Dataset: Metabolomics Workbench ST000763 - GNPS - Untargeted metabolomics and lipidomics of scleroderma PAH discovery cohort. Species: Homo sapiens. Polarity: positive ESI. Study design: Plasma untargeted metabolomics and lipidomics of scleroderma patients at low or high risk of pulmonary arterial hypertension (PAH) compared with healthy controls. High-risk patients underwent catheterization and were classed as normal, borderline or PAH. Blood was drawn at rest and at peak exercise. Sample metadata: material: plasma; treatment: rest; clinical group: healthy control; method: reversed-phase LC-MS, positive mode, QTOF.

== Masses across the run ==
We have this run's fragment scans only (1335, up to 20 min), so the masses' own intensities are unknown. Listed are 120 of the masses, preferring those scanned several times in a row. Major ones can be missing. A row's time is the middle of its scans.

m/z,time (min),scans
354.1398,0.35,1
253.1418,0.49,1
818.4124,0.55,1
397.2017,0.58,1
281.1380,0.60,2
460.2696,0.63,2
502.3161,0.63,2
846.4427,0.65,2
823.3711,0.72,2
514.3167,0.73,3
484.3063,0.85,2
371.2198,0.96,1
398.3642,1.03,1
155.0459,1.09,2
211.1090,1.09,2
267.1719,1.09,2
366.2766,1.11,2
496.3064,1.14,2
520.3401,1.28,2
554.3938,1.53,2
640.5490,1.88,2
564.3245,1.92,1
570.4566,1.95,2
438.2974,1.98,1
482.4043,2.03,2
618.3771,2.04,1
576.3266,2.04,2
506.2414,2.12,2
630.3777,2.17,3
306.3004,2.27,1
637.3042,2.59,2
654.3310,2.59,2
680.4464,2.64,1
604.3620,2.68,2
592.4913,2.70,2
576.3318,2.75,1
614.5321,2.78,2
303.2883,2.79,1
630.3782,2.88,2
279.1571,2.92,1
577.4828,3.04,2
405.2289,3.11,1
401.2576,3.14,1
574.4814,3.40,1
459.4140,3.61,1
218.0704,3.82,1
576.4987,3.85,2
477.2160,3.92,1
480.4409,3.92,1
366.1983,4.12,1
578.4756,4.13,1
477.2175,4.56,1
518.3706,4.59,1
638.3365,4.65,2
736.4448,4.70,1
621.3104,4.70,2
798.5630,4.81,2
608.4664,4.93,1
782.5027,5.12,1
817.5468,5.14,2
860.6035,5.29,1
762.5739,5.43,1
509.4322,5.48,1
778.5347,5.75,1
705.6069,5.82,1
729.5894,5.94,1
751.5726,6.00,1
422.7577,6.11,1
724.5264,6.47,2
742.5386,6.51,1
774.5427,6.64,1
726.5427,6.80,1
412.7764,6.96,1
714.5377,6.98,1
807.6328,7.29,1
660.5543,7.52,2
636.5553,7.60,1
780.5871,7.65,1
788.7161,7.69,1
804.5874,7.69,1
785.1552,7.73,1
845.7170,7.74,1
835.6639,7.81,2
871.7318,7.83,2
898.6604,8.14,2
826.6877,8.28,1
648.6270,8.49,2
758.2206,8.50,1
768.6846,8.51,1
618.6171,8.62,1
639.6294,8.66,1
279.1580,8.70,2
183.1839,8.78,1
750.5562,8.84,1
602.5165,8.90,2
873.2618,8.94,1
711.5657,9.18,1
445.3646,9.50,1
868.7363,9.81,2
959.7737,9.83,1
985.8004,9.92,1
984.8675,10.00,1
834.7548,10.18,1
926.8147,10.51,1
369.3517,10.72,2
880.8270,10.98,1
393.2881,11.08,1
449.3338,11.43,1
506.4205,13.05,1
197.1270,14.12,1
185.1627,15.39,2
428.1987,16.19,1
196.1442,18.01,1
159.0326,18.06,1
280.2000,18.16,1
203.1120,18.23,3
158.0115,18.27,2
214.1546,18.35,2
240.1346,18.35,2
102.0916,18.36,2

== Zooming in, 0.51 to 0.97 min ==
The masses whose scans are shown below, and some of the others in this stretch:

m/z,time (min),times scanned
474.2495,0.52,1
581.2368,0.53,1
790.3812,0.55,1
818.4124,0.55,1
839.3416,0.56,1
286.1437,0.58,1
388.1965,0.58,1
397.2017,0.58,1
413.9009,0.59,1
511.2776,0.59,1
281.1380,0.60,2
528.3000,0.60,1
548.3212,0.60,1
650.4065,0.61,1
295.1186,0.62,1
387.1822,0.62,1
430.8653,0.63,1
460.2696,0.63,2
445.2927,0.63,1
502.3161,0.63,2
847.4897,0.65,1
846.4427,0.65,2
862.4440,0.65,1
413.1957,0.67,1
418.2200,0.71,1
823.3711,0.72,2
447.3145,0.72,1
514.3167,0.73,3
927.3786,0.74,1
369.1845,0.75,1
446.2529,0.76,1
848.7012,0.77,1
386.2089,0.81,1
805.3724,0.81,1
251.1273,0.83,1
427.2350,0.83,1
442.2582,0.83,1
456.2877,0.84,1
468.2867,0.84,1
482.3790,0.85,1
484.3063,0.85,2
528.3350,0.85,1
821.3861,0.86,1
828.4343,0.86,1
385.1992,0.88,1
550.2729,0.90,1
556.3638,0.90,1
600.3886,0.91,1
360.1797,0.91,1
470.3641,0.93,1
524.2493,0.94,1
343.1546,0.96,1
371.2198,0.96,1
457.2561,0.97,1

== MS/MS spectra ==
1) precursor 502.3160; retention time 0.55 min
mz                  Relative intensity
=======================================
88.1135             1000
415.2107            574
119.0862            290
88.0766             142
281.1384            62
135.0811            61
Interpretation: By mass alone: 135.0811 C9H11O+, 119.0862 C9H11+, 88.0766 C4H10NO+.

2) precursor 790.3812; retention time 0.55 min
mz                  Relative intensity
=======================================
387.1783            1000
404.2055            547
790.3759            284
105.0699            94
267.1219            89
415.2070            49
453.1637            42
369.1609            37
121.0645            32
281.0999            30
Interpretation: Best ion formula, uncertain: C44H56NO12+. This ion alone may not settle the call. (p = 0.66).
Peak assignments:
- 105.0699 C8H9+
- 267.1219 C14H19O5+
- 387.1783 C22H27O6+
- 404.2055 C22H30NO6+
- 415.2070 C31H27O+
- 790.3759 precursor

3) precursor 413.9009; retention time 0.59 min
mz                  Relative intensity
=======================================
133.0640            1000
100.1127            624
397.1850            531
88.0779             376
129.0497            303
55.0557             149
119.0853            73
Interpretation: By mass alone: 119.0853 C9H11+, 100.1127 C6H14N+.

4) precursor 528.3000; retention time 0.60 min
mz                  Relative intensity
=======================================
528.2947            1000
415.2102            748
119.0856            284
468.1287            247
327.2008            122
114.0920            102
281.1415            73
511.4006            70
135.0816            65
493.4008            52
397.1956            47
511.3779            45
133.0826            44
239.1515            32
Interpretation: By mass alone: 119.0856 C9H11+, 114.0920 C6H12NO+.

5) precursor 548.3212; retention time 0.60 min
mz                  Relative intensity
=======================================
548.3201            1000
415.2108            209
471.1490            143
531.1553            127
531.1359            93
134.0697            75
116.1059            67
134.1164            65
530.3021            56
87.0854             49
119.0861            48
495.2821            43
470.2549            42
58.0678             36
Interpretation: By mass alone: 119.0861 C9H11+.

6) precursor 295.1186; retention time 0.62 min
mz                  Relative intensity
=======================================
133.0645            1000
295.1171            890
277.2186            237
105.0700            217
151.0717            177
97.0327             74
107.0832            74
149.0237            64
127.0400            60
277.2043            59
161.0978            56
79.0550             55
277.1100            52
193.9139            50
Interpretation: By mass alone: 127.0400 C6H7O3+, 105.0700 C8H9+, 79.0550 C6H7+.

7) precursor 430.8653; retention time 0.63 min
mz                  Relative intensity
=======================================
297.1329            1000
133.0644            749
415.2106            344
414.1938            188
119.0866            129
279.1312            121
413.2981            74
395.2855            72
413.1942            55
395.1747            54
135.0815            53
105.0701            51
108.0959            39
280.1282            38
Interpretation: By mass alone: 135.0815 C9H11O+, 119.0866 C9H11+, 105.0701 C8H9+.

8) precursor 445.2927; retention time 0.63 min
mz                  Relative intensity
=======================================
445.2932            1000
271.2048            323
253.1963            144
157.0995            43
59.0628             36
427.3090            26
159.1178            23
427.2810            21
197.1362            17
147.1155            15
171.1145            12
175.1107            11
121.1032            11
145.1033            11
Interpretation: Best ion formula, uncertain: C27H41O5+. This scan alone may not settle the call. (p = 0.69).
Peak assignments:
- 159.1178 C12H15+
- 253.1963 C19H25+
- 271.2048 C19H27O+
- 445.2932 precursor

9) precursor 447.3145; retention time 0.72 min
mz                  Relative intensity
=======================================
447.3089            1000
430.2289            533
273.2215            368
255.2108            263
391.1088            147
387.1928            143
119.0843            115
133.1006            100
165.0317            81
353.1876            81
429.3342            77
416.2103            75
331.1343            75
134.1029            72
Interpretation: By mass alone: 133.1006 C10H13+.

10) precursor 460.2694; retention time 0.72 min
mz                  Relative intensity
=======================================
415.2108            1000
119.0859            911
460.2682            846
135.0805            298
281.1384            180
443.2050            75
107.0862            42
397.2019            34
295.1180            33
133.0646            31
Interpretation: Best ion formula, uncertain: C26H38NO6+. (p = 0.59).
Peak assignments:
- 107.0862 C8H11+
- 119.0859 C9H11+
- 135.0805 C9H11O+
- 281.1384 C15H21O5+
- 415.2108 C24H31O6+ loss of C2H7N
- 460.2682 precursor

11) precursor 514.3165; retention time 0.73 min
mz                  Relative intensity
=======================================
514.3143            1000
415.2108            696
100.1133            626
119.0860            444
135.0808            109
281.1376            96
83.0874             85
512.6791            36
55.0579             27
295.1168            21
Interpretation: By mass alone: 135.0808 C9H11O+, 119.0860 C9H11+.

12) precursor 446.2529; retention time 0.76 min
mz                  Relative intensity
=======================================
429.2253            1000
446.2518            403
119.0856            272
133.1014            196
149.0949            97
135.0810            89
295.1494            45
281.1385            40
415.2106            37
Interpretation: Losses from the precursor: NH3 to 429.2253. By mass alone: 135.0810 C9H11O+, 133.1014 C10H13+, 119.0856 C9H11+.

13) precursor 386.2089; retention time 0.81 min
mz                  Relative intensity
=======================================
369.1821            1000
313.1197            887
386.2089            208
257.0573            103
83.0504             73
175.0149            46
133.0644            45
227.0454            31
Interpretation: Best ion formula, uncertain: C19H33NO5P+. (p = 0.57).
Peak assignments:
- 133.0644 C9H9O+
- 175.0149 C6H8O4P+
- 257.0573 C11H14O5P+
- 313.1197 C15H22O5P+ loss of C4H11N
- 369.1821 C19H30O5P+ loss of NH3
- 386.2089 precursor

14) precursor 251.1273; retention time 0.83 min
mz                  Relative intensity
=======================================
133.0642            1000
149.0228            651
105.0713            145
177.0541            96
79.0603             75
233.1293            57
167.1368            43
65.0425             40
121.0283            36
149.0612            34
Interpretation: Ion C14H19O4+, likely [M+H]+ of C14H18O4; structure open. (p = 0.79). Likely class: Benzene and substituted derivatives.
Peak assignments:
- 133.0642 C9H9O+
- 149.0228 C8H5O3+
- 177.0541 C10H9O3+ loss of C4H10O

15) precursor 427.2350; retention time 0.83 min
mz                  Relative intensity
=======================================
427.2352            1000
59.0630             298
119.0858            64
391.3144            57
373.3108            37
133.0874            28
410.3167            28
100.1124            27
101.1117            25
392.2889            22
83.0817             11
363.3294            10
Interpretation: By mass alone: 119.0858 C9H11+, 100.1124 C6H14N+.

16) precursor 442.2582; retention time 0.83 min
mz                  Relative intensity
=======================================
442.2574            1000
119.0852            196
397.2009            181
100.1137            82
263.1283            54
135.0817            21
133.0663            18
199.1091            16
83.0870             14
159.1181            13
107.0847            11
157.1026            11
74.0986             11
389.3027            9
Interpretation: Losses from the precursor: C2H7N to 397.2009. By mass alone: 119.0852 C9H11+.

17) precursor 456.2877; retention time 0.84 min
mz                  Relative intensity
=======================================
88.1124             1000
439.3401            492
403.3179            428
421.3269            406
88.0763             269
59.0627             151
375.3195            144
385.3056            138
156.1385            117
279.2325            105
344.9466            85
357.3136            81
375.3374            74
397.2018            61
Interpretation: By mass alone: 88.1124 C5H14N+, 88.0763 C4H10NO+.

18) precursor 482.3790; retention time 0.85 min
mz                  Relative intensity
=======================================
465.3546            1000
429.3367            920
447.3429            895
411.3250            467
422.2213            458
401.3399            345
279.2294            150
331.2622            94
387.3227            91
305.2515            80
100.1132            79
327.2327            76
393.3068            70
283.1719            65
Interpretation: Losses from the precursor: NH3 to 465.3546, H2O + NH3 to 447.3429.

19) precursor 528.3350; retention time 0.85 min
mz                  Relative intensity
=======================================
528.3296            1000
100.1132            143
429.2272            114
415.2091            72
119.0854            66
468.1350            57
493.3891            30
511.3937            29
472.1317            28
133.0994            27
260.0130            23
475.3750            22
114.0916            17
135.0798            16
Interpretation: By mass alone: 119.0854 C9H11+.

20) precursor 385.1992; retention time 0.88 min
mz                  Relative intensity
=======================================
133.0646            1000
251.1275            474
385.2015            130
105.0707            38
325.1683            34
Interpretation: Ion C23H29O5+, likely [M+H]+ of C23H28O5; structure open. (p = 0.86).
Peak assignments:
- 133.0646 C9H9O+
- 251.1275 C14H19O4+
- 385.2015 precursor

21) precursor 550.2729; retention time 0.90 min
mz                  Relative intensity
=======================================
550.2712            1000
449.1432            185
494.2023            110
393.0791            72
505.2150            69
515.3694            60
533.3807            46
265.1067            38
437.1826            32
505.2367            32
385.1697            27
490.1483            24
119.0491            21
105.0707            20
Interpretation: Losses from the precursor: C2H7N to 505.2150. By mass alone: 105.0707 C8H9+.

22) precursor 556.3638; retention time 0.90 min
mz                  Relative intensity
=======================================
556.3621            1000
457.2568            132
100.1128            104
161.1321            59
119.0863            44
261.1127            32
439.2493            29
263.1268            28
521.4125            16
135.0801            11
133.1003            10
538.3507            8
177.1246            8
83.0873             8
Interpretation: By mass alone: 161.1321 C12H17+, 119.0863 C9H11+, 100.1128 C6H14N+. Candidate ion formulas, none certain: C28H55NNaO6S+, score 0.11.

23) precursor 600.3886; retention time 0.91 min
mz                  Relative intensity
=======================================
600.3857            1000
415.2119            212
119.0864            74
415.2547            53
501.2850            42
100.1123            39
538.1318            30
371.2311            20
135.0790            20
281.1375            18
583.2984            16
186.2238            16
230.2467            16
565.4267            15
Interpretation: By mass alone: 119.0864 C9H11+, 100.1123 C6H14N+. Candidate ion formulas, none certain: C35H54NO7+, score 0.41.

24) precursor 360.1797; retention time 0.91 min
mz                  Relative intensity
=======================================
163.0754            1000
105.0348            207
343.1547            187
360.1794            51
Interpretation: [M+NH4]+ of C20H22O5; a weak lead is Di(propylene glycol) dibenzoate, CC(COCC(C)OC(=O)c1ccccc1)OC(=O)c1ccccc1 or something close to it. (p = 0.58).
Peak assignments:
- 163.0754 C10H11O2+
- 343.1547 C20H23O5+ loss of NH3
- 360.1794 precursor
Candidates for C20H22O5 [M+NH4]+, with the chance of each:
- Di(propylene glycol) dibenzoate, CC(COCC(C)OC(=O)c1ccccc1)OC(=O)c1ccccc1 (40%)
- 3-(3-benzoyloxypropoxy)propyl benzoate, O=C(OCCCOCCCOC(=O)c1ccccc1)c1ccccc1 (8%)
- 2-(2-benzoyloxypropoxy)propyl benzoate, CC(COC(=O)c1ccccc1)OCC(C)OC(=O)c1ccccc1 (4%)
- 2-(1-benzoyloxypropan-2-yloxy)propyl benzoate, CC(COC(=O)c1ccccc1)OC(C)COC(=O)c1ccccc1 (3%)
- none of these (45%)

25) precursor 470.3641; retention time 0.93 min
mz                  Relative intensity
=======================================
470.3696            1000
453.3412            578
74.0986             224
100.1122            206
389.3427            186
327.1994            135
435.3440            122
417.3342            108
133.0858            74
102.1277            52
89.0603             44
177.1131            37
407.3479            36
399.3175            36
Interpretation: By mass alone: 102.1277 C6H16N+, 100.1122 C6H14N+, 89.0603 C4H9O2+.

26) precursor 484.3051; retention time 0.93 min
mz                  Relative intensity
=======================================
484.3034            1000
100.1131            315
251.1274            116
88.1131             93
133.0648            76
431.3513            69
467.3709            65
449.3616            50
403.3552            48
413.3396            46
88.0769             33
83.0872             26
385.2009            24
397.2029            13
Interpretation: By mass alone: 100.1131 C6H14N+, 88.1131 C5H14N+. Candidate ion formulas, none certain: C29H42NO5+, score 0.33.

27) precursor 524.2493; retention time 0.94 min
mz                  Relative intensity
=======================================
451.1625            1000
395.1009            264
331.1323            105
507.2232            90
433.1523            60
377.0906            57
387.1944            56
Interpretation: Unknown.

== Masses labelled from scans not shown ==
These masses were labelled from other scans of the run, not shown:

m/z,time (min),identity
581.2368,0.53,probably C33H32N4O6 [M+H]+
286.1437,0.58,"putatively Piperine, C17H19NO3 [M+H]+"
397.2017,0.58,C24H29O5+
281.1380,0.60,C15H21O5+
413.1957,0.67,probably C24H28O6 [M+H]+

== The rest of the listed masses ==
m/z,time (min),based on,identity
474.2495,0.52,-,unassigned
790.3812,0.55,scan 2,tentatively C44H56NO12+
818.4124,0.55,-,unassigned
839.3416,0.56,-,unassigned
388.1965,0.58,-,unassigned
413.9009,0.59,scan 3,unassigned
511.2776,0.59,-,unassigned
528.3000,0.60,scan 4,unassigned
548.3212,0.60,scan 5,unassigned
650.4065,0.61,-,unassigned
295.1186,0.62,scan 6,unassigned
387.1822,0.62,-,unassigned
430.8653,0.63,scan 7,unassigned
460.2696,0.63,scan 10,tentatively C26H38NO6+
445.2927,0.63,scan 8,tentatively C27H41O5+
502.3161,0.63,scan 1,unassigned
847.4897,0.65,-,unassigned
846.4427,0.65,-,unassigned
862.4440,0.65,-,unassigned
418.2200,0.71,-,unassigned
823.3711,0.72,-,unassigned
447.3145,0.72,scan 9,unassigned
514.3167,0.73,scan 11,unassigned
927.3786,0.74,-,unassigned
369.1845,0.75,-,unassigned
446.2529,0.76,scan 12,unassigned
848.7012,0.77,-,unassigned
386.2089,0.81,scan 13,tentatively C19H33NO5P+
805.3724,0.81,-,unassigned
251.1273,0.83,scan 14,probably C14H18O4 [M+H]+
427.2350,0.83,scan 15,unassigned
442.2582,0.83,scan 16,unassigned
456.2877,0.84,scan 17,unassigned
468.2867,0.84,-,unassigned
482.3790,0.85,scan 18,unassigned
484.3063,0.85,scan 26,unassigned
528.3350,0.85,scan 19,unassigned
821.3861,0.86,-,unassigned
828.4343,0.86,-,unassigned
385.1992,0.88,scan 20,probably C23H28O5 [M+H]+
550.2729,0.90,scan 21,unassigned
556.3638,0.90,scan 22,unassigned
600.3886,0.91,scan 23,unassigned
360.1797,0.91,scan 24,"tentatively Di(propylene glycol) dibenzoate or an isomer, C20H22O5 [M+NH4]+, usually a lab contaminant"
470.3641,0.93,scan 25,unassigned
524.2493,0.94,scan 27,unassigned
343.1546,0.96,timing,"probably [M+H]+ of the molecule that gives 360.1797 (tentatively Di(propylene glycol) dibenzoate or an isomer), usually a lab contaminant"
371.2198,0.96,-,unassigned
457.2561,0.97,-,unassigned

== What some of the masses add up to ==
- At 0.91 min, 2 masses probably come from one molecule, tentatively Di(propylene glycol) dibenzoate or an isomer (C20H22O5), usually a lab contaminant: 360.1797 [M+NH4]+ and 343.1546 [M+H]+.